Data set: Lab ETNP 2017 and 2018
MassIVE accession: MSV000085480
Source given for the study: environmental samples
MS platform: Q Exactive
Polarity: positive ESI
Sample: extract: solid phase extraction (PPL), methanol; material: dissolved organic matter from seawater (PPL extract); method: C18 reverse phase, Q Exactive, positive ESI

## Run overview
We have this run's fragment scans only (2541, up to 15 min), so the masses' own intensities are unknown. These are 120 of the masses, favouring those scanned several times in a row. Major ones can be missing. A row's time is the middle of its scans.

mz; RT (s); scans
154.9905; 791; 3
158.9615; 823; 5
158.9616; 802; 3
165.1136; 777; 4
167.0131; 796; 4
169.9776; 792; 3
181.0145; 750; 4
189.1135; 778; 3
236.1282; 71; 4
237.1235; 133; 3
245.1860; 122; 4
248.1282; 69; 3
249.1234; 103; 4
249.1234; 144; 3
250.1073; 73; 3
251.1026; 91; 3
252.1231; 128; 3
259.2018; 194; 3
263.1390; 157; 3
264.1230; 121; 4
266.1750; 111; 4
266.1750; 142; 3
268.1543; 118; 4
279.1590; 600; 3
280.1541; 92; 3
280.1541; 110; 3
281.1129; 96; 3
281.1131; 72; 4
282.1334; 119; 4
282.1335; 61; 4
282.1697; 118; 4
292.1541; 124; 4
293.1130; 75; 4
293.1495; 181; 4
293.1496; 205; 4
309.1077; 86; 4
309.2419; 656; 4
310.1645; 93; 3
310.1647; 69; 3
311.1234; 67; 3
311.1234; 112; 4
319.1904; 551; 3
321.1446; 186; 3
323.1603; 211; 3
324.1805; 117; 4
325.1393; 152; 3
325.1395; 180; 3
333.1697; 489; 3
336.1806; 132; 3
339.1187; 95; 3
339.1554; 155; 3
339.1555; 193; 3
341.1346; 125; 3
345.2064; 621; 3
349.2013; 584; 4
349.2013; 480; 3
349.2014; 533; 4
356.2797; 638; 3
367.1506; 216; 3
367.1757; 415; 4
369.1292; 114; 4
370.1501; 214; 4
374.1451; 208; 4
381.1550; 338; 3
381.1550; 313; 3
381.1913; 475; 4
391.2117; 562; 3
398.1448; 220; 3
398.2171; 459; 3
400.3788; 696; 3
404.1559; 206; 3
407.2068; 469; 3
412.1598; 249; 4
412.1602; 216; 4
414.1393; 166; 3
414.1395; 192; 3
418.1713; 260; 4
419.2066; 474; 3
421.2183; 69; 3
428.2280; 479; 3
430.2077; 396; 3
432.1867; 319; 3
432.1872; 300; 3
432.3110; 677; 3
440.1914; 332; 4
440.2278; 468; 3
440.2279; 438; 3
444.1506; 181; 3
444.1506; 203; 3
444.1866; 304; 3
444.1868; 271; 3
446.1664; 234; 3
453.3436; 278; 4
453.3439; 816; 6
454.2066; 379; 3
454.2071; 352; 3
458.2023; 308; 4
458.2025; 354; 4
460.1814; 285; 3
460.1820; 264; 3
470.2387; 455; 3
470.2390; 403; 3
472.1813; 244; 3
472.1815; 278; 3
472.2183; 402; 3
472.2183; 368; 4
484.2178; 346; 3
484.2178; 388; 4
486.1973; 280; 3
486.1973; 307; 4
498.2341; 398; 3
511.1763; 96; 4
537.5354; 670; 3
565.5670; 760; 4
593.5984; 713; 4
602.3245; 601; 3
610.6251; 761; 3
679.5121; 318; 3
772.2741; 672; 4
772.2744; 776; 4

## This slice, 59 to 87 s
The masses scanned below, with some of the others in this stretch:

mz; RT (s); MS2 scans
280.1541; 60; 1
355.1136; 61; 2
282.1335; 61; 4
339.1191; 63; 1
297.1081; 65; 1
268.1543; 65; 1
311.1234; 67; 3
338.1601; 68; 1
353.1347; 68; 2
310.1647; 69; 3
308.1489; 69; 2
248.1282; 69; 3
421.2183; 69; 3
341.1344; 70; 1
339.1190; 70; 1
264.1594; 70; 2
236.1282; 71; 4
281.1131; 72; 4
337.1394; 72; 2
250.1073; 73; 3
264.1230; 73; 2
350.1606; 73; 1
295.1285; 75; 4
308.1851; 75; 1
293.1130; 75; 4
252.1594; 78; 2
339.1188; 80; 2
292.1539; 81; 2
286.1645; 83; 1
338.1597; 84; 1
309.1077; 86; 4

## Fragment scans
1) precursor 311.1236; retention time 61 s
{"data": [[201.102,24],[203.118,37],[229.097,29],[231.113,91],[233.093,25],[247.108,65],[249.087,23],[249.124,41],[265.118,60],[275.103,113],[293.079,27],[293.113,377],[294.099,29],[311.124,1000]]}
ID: Likely formula C14H18N2O6 ([M+H]+, ion C14H19N2O6+). (p = 0.91).
Chance of each structure for C14H18N2O6 [M+H]+:
O=C(O)CCCNC1=CC(=O)C(NCCCC(=O)O)=CC1=O, p=14%
O=C(O)CCCCNC=CC1=CC(C(=O)O)=NC(C(=O)O)C1 (in silico), p=6%
none of these, p=80%
Fragment ions:
201.102 C12H13N2O+
203.118 C12H15N2O+
229.097 C13H13N2O2+
231.113 C13H15N2O2+ (CH4O4 lost)
233.093 C12H13N2O3+ (C2H6O3 lost)
247.108 C13H15N2O3+ (CH2O2 + H2O lost)
249.087 C12H13N2O4+ (C2H6O2 lost)
249.124 C13H17N2O3+ (CH2O3 lost)
265.118 C13H17N2O4+ (CH2O2 lost)
275.103 C14H15N2O4+ (2 H2O lost)
293.113 C14H17N2O5+ (H2O lost)
311.124 C14H19N2O6+ (precursor)

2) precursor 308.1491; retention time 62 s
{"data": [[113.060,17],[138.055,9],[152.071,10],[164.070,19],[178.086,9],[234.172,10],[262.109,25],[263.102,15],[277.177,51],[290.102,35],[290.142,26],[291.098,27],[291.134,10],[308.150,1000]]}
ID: Ion formula probably C16H22NO5+. A better scan would help confirm this.

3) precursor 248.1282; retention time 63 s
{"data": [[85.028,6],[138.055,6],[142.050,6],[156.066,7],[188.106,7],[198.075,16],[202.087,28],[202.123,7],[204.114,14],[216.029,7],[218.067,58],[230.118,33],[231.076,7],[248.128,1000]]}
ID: Ion formula probably C14H18NO3+. (p = 0.81).
Fragment ions:
85.028 C4H5O2+
138.055 C7H8NO2+
142.050 C6H8NO3+
156.066 C7H10NO3+ (C7H8 lost)
188.106 C12H14NO+ (C2H4O2 lost)
202.087 C12H12NO2+ (C2H6O lost)
202.123 C13H16NO+ (CH2O2 lost)
204.114 C13H16O2+•
230.118 C14H16NO2+ (H2O lost)
248.128 C14H18NO3+ (precursor)

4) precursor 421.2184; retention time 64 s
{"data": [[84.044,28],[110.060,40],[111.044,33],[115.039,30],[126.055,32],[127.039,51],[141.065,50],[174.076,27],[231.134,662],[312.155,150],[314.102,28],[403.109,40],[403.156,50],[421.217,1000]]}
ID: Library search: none. Tentative formulas, best first: C18H33N2O9+ 0.16. Small ions: 141.065 C6H9N2O2+, 127.039 C6H7O3+, 111.044 C6H7O2+, 110.060 C6H8NO+.

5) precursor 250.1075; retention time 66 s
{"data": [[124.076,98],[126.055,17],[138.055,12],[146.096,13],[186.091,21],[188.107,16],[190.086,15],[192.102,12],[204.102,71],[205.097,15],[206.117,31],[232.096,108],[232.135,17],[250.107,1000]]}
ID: Composition C13H16NO4+; not identified further. (p = 0.99).
Fragment ions:
124.076 C7H10NO+
126.055 C6H8NO2+
138.055 C7H8NO2+
146.096 C10H12N+
186.091 C12H12NO+ (CH2O2 + H2O lost)
188.107 C12H14NO+ (CH2O3 lost)
190.086 C11H12NO2+ (C2H4O2 lost)
192.102 C11H14NO2+ (C2H2O2 lost)
204.102 C12H14NO2+ (CH2O2 lost)
206.117 C12H16NO2+ (CO2 lost)
232.096 C13H14NO3+ (H2O lost)
250.107 C13H16NO4+ (precursor)

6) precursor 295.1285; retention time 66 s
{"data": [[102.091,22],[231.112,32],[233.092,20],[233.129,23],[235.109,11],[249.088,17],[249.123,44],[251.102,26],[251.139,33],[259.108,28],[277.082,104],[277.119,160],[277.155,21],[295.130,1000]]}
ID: Composition C14H19N2O5+; not identified further. (p = 1.00).
Fragment ions:
102.091 C5H12NO+
231.112 C13H15N2O2+ (CH2O2 + H2O lost)
233.092 C12H13N2O3+ (C2H6O2 lost)
233.129 C13H17N2O2+ (CH2O3 lost)
235.109 C12H15N2O3+ (C2H4O2 lost)
249.123 C13H17N2O3+ (CH2O2 lost)
251.102 C12H15N2O4+ (C2H4O lost)
251.139 C13H19N2O3+ (CO2 lost)
259.108 C14H15N2O3+ (2 H2O lost)
277.119 C14H17N2O4+ (H2O lost)
295.130 C14H19N2O5+ (precursor)

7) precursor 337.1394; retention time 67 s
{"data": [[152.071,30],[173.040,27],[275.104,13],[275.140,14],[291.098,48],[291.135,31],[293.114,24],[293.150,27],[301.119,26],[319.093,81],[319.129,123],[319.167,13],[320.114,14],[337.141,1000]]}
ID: Likely formula C16H20N2O6 ([M+H]+, ion C16H21N2O6+). (p = 0.82).
Fragment ions:
152.071 C8H10NO2+
275.104 C14H15N2O4+ (C2H6O2 lost)
275.140 C15H19N2O3+ (CH2O3 lost)
291.098 C14H15N2O5+ (C2H6O lost)
291.135 C15H19N2O4+ (CH2O2 lost)
293.114 C14H17N2O5+ (C2H4O lost)
293.150 C15H21N2O4+ (CO2 lost)
319.129 C16H19N2O5+ (H2O lost)
337.141 C16H21N2O6+ (precursor)

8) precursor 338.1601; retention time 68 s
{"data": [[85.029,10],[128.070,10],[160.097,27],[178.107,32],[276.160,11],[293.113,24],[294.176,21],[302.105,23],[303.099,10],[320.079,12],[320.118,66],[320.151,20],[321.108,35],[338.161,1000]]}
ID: Composition C17H24NO6+; not identified further. A better scan would help confirm this.

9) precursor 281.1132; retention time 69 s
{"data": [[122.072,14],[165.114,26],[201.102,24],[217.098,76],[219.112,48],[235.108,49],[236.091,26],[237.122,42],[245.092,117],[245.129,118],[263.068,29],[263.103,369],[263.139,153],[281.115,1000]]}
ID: Composition C13H17N2O5+; not identified further. A better scan would help confirm this. (p = 0.95).
Fragment ions:
201.102 C12H13N2O+ (CH4O4 lost)
217.098 C12H13N2O2+ (CH2O2 + H2O lost)
219.112 C12H15N2O2+ (CH2O3 lost)
235.108 C12H15N2O3+ (CH2O2 lost)
236.091 C12H14NO4+ (CH3NO lost)
245.092 C13H13N2O3+ (2 H2O lost)
263.103 C13H15N2O4+ (H2O lost)
281.115 C13H17N2O5+ (precursor)

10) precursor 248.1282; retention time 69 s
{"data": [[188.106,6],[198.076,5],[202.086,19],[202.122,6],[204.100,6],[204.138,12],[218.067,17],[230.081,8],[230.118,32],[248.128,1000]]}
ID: Composition C14H18NO3+; not identified further. (p = 0.99).
Fragment ions:
188.106 C12H14NO+ (C2H4O2 lost)
202.086 C12H12NO2+ (C2H6O lost)
202.122 C13H16NO+ (CH2O2 lost)
204.138 C13H18NO+ (CO2 lost)
230.118 C14H16NO2+ (H2O lost)
248.128 C14H18NO3+ (precursor)

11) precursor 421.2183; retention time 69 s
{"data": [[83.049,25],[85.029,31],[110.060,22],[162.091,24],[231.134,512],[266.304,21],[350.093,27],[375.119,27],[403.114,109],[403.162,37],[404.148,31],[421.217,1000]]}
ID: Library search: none. Tentative formulas, best first: C18H33N2O9+ 0.26. Small ions: 85.029 C4H5O2+.

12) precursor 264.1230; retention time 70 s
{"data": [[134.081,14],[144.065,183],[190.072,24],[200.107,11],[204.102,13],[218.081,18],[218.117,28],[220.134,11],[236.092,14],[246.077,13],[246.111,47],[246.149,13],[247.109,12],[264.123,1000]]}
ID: Likely formula C14H17NO4 ([M+H]+, ion C14H18NO4+). (p = 0.76).
Chance of each structure for C14H17NO4 [M+H]+:
2-morpholin-4-yl-4-oxo-4-phenylbutanoic acid, O=C(CC(C(=O)O)N1CCOCC1)c1ccccc1, p=31%
none of these, p=69%
Fragment ions:
134.081 C5H12NO3+
144.065 C6H10NO3+
200.107 C13H14NO+ (CH2O2 + H2O lost)
204.102 C12H14NO2+ (C2H4O2 lost)
218.081 C12H12NO3+ (C2H6O lost)
218.117 C13H16NO2+ (CH2O2 lost)
220.134 C13H18NO2+ (CO2 lost)
236.092 C12H14NO4+ (C2H4 lost)
264.123 C14H18NO4+ (precursor)

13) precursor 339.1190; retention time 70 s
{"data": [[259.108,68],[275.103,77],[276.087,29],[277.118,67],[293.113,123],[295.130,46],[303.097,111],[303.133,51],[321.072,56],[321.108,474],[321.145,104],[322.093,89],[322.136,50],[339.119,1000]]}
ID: Likely formula C15H18N2O7 ([M+H]+, ion C15H19N2O7+). (p = 0.85).
Fragment ions:
259.108 C14H15N2O3+ (CH4O4 lost)
275.103 C14H15N2O4+ (CH2O2 + H2O lost)
276.087 C14H14NO5+ (CH5NO2 lost)
277.118 C14H17N2O4+ (CH2O3 lost)
293.113 C14H17N2O5+ (CH2O2 lost)
295.130 C14H19N2O5+ (CO2 lost)
303.097 C15H15N2O5+ (2 H2O lost)
321.108 C15H17N2O6+ (H2O lost)
322.093 C15H16NO7+ (NH3 lost)
339.119 C15H19N2O7+ (precursor)

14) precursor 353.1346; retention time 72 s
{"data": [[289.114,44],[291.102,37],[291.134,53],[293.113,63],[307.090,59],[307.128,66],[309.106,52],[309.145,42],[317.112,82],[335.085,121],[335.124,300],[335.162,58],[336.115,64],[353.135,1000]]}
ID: Ion formula probably C16H21N2O7+. (p = 0.75).
Fragment ions:
291.134 C15H19N2O4+ (CH2O3 lost)
293.113 C14H17N2O5+ (C2H4O2 lost)
307.128 C15H19N2O5+ (CH2O2 lost)
309.145 C15H21N2O5+ (CO2 lost)
335.124 C16H19N2O6+ (H2O lost)
353.135 C16H21N2O7+ (precursor)

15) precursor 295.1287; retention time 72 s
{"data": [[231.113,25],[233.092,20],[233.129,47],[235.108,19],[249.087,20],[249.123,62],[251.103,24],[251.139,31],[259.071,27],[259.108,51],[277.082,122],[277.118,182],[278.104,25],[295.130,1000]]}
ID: Composition C14H19N2O5+; not identified further. (p = 1.00).
Fragment ions:
231.113 C13H15N2O2+ (CH2O2 + H2O lost)
233.092 C12H13N2O3+ (C2H6O2 lost)
233.129 C13H17N2O2+ (CH2O3 lost)
235.108 C12H15N2O3+ (C2H4O2 lost)
249.087 C12H13N2O4+ (C2H6O lost)
249.123 C13H17N2O3+ (CH2O2 lost)
251.103 C12H15N2O4+ (C2H4O lost)
251.139 C13H19N2O3+ (CO2 lost)
259.108 C14H15N2O3+ (2 H2O lost)
277.118 C14H17N2O4+ (H2O lost)
295.130 C14H19N2O5+ (precursor)

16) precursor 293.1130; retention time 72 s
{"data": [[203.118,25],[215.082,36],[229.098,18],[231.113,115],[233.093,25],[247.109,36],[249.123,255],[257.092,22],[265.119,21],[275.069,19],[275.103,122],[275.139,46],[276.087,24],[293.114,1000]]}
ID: Composition C14H17N2O5+; not identified further. (p = 1.00).
Fragment ions:
203.118 C12H15N2O+ (C2H2O4 lost)
215.082 C12H11N2O2+ (C2H6O3 lost)
231.113 C13H15N2O2+ (CH2O3 lost)
233.093 C12H13N2O3+ (C2H4O2 lost)
249.123 C13H17N2O3+ (CO2 lost)
257.092 C14H13N2O3+ (2 H2O lost)
265.119 C13H17N2O4+ (CO lost)
275.103 C14H15N2O4+ (H2O lost)
276.087 C14H14NO5+ (NH3 lost)
293.114 C14H17N2O5+ (precursor)

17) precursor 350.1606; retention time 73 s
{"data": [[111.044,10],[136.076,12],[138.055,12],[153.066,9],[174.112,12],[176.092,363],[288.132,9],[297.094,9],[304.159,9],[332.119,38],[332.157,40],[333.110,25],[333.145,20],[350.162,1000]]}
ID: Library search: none. Tentative formulas, best first: C18H24NO6+ 0.43.

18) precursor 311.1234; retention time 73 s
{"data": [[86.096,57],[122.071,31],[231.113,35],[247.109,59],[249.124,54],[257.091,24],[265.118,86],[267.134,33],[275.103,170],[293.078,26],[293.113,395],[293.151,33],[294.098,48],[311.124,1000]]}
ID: Likely formula C14H18N2O6 ([M+H]+, ion C14H19N2O6+). (p = 0.86).
Fragment ions:
86.096 C5H12N+
231.113 C13H15N2O2+ (CH4O4 lost)
249.124 C13H17N2O3+ (CH2O3 lost)
257.091 C14H13N2O3+ (3 H2O lost)
265.118 C13H17N2O4+ (CH2O2 lost)
267.134 C13H19N2O4+ (CO2 lost)
275.103 C14H15N2O4+ (2 H2O lost)
293.113 C14H17N2O5+ (H2O lost)
294.098 C14H16NO6+ (NH3 lost)
311.124 C14H19N2O6+ (precursor)

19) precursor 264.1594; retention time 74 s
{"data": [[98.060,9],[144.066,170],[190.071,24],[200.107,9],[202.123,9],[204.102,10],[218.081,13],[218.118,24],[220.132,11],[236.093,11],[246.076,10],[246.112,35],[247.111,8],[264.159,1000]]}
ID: Composition C15H22NO3+; not identified further. (p = 0.94).
Fragment ions:
98.060 C5H8NO+
144.066 C6H10NO3+
200.107 C13H14NO+
202.123 C13H16NO+ (C2H6O2 lost)
204.102 C12H14NO2+ (C3H8O lost)
218.118 C13H16NO2+ (C2H6O lost)
264.159 C15H22NO3+ (precursor)

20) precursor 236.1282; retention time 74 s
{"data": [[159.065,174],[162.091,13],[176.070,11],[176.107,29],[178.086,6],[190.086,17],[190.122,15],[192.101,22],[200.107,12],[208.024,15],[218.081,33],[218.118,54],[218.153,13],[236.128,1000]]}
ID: Ion formula probably C13H18NO3+.

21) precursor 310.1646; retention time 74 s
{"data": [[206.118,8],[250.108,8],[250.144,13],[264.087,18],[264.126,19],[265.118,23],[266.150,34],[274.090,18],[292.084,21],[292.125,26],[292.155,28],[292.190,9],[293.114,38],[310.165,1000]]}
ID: Composition C16H24NO5+; not identified further. This ion alone may not settle the call.

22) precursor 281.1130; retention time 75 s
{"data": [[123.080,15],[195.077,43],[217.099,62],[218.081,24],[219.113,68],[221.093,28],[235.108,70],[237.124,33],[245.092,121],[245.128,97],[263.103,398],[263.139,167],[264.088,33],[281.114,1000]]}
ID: Composition C13H17N2O5+; not identified further. (p = 1.00).
Fragment ions:
195.077 C9H11N2O3+ (C4H6O2 lost)
218.081 C12H12NO3+ (CH5NO2 lost)
219.113 C12H15N2O2+ (CH2O3 lost)
221.093 C11H13N2O3+ (C2H4O2 lost)
235.108 C12H15N2O3+ (CH2O2 lost)
237.124 C12H17N2O3+ (CO2 lost)
245.092 C13H13N2O3+ (2 H2O lost)
263.103 C13H15N2O4+ (H2O lost)
281.114 C13H17N2O5+ (precursor)

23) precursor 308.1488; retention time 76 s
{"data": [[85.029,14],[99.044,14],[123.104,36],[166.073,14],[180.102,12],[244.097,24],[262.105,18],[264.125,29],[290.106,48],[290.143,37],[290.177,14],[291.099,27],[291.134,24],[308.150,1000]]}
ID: Ion formula probably C16H22NO5+. A better scan would help confirm this.

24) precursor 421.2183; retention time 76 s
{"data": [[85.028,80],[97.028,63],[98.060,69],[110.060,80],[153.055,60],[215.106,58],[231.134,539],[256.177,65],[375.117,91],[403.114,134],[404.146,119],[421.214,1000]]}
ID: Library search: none. Tentative formulas, best first: C18H33N2O9+ 0.20. Small ions: 153.055 C8H9O3+, 110.060 C6H8NO+, 98.060 C5H8NO+, 97.028 C5H5O2+, 85.028 C4H5O2+.

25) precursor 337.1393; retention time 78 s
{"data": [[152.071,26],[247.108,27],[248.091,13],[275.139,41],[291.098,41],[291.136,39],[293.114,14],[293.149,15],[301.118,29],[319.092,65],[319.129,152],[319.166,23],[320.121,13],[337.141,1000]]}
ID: Ion formula probably C16H21N2O6+. (p = 0.73).
Fragment ions:
152.071 C8H10NO2+
247.108 C13H15N2O3+ (C3H6O3 lost)
248.091 C13H14NO4+ (C3H7NO2 lost)
275.139 C15H19N2O3+ (CH2O3 lost)
291.098 C14H15N2O5+ (C2H6O lost)
293.149 C15H21N2O4+ (CO2 lost)
301.118 C16H17N2O4+ (2 H2O lost)
319.129 C16H19N2O5+ (H2O lost)
337.141 C16H21N2O6+ (precursor)

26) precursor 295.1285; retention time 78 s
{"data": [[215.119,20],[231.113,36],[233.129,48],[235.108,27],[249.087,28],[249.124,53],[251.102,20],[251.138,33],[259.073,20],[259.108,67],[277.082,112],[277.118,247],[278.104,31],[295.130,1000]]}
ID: Composition C14H19N2O5+; not identified further. (p = 1.00).
Fragment ions:
215.119 C13H15N2O+ (CH4O4 lost)
231.113 C13H15N2O2+ (CH2O2 + H2O lost)
233.129 C13H17N2O2+ (CH2O3 lost)
235.108 C12H15N2O3+ (C2H4O2 lost)
249.087 C12H13N2O4+ (C2H6O lost)
249.124 C13H17N2O3+ (CH2O2 lost)
251.102 C12H15N2O4+ (C2H4O lost)
251.138 C13H19N2O3+ (CO2 lost)
259.108 C14H15N2O3+ (2 H2O lost)
277.118 C14H17N2O4+ (H2O lost)
295.130 C14H19N2O5+ (precursor)

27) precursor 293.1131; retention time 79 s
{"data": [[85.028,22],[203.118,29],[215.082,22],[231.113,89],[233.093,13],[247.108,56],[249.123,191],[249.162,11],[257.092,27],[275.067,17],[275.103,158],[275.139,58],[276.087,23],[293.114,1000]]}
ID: Composition C14H17N2O5+; not identified further. (p = 1.00).
Fragment ions:
85.028 C4H5O2+
203.118 C12H15N2O+ (C2H2O4 lost)
215.082 C12H11N2O2+ (C2H6O3 lost)
231.113 C13H15N2O2+ (CH2O3 lost)
233.093 C12H13N2O3+ (C2H4O2 lost)
247.108 C13H15N2O3+ (CH2O2 lost)
249.123 C13H17N2O3+ (CO2 lost)
257.092 C14H13N2O3+ (2 H2O lost)
275.103 C14H15N2O4+ (H2O lost)
276.087 C14H14NO5+ (NH3 lost)
293.114 C14H17N2O5+ (precursor)

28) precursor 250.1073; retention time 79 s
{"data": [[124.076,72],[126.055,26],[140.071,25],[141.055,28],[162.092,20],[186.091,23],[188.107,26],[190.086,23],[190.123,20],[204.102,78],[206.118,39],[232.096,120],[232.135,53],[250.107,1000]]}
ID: Composition C13H16NO4+; not identified further. (p = 0.99).
Fragment ions:
124.076 C7H10NO+
126.055 C6H8NO2+
140.071 C7H10NO2+
141.055 C7H9O3+
162.092 C10H12NO+ (C3H4O3 lost)
186.091 C12H12NO+ (CH2O2 + H2O lost)
188.107 C12H14NO+ (CH2O3 lost)
190.086 C11H12NO2+ (C2H4O2 lost)
204.102 C12H14NO2+ (CH2O2 lost)
206.118 C12H16NO2+ (CO2 lost)
232.096 C13H14NO3+ (H2O lost)
250.107 C13H16NO4+ (precursor)

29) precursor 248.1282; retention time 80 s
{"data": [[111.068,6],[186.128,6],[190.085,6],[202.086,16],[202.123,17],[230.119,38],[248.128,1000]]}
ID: Composition C14H18NO3+; not identified further. (p = 0.99).
Fragment ions:
186.128 C13H16N+ (CH2O3 lost)
202.086 C12H12NO2+ (C2H6O lost)
202.123 C13H16NO+ (CH2O2 lost)
248.128 C14H18NO3+ (precursor)

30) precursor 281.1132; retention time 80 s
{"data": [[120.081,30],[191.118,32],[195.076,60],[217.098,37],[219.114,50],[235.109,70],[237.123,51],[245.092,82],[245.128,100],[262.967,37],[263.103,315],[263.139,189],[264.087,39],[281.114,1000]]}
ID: Composition C13H17N2O5+; not identified further. A better scan would help confirm this. (p = 0.95).
Fragment ions:
120.081 C8H10N+
191.118 C11H15N2O+ (C2H2O4 lost)
195.076 C9H11N2O3+ (C4H6O2 lost)
217.098 C12H13N2O2+ (CH2O2 + H2O lost)
237.123 C12H17N2O3+ (CO2 lost)
245.092 C13H13N2O3+ (2 H2O lost)
263.103 C13H15N2O4+ (H2O lost)
264.087 C13H14NO5+ (NH3 lost)
281.114 C13H17N2O5+ (precursor)

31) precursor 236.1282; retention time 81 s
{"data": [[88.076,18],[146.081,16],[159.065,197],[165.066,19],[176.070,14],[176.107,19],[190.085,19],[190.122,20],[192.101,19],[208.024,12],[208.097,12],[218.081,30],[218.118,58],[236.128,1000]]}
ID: Ion formula probably C13H18NO3+.

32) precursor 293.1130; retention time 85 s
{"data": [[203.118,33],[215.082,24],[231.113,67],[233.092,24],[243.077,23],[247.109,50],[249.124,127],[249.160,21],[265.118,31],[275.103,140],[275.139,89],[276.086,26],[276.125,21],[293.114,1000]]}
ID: Composition C14H17N2O5+; not identified further. (p = 1.00).
Fragment ions:
203.118 C12H15N2O+ (C2H2O4 lost)
215.082 C12H11N2O2+ (C2H6O3 lost)
231.113 C13H15N2O2+ (CH2O3 lost)
233.092 C12H13N2O3+ (C2H4O2 lost)
243.077 C13H11N2O3+
249.124 C13H17N2O3+ (CO2 lost)
265.118 C13H17N2O4+ (CO lost)
275.103 C14H15N2O4+ (H2O lost)
276.086 C14H14NO5+ (NH3 lost)
293.114 C14H17N2O5+ (precursor)

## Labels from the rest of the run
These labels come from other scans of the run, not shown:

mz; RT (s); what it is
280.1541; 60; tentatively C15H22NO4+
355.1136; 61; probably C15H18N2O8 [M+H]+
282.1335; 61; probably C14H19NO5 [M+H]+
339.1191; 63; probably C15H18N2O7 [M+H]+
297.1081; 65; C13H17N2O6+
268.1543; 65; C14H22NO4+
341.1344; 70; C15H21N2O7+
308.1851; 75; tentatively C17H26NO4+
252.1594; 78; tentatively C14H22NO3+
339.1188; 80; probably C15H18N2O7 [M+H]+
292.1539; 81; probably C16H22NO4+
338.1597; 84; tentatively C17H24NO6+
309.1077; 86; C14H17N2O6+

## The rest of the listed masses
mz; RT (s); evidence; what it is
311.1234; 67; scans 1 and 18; probably C14H18N2O6 [M+H]+
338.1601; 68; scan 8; probably C17H24NO6+
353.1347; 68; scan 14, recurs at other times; tentatively C16H21N2O7+ (perhaps background, or a peak's tail)
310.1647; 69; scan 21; probably C16H24NO5+
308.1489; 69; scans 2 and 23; tentatively C16H22NO5+
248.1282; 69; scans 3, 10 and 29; tentatively C14H18NO3+
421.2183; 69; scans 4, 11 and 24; unknown
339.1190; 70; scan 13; probably C15H18N2O7 [M+H]+
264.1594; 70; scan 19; C15H22NO3+
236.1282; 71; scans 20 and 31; tentatively C13H18NO3+
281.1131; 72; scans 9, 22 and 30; probably C13H17N2O5+
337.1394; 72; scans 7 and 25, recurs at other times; probably C16H20N2O6 [M+H]+ (perhaps background, or a peak's tail)
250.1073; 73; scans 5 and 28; C13H16NO4+
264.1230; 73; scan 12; probably C14H17NO4 [M+H]+
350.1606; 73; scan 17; unknown
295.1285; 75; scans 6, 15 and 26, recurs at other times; C14H19N2O5+ (perhaps background, or a peak's tail)
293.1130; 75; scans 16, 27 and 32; C14H17N2O5+
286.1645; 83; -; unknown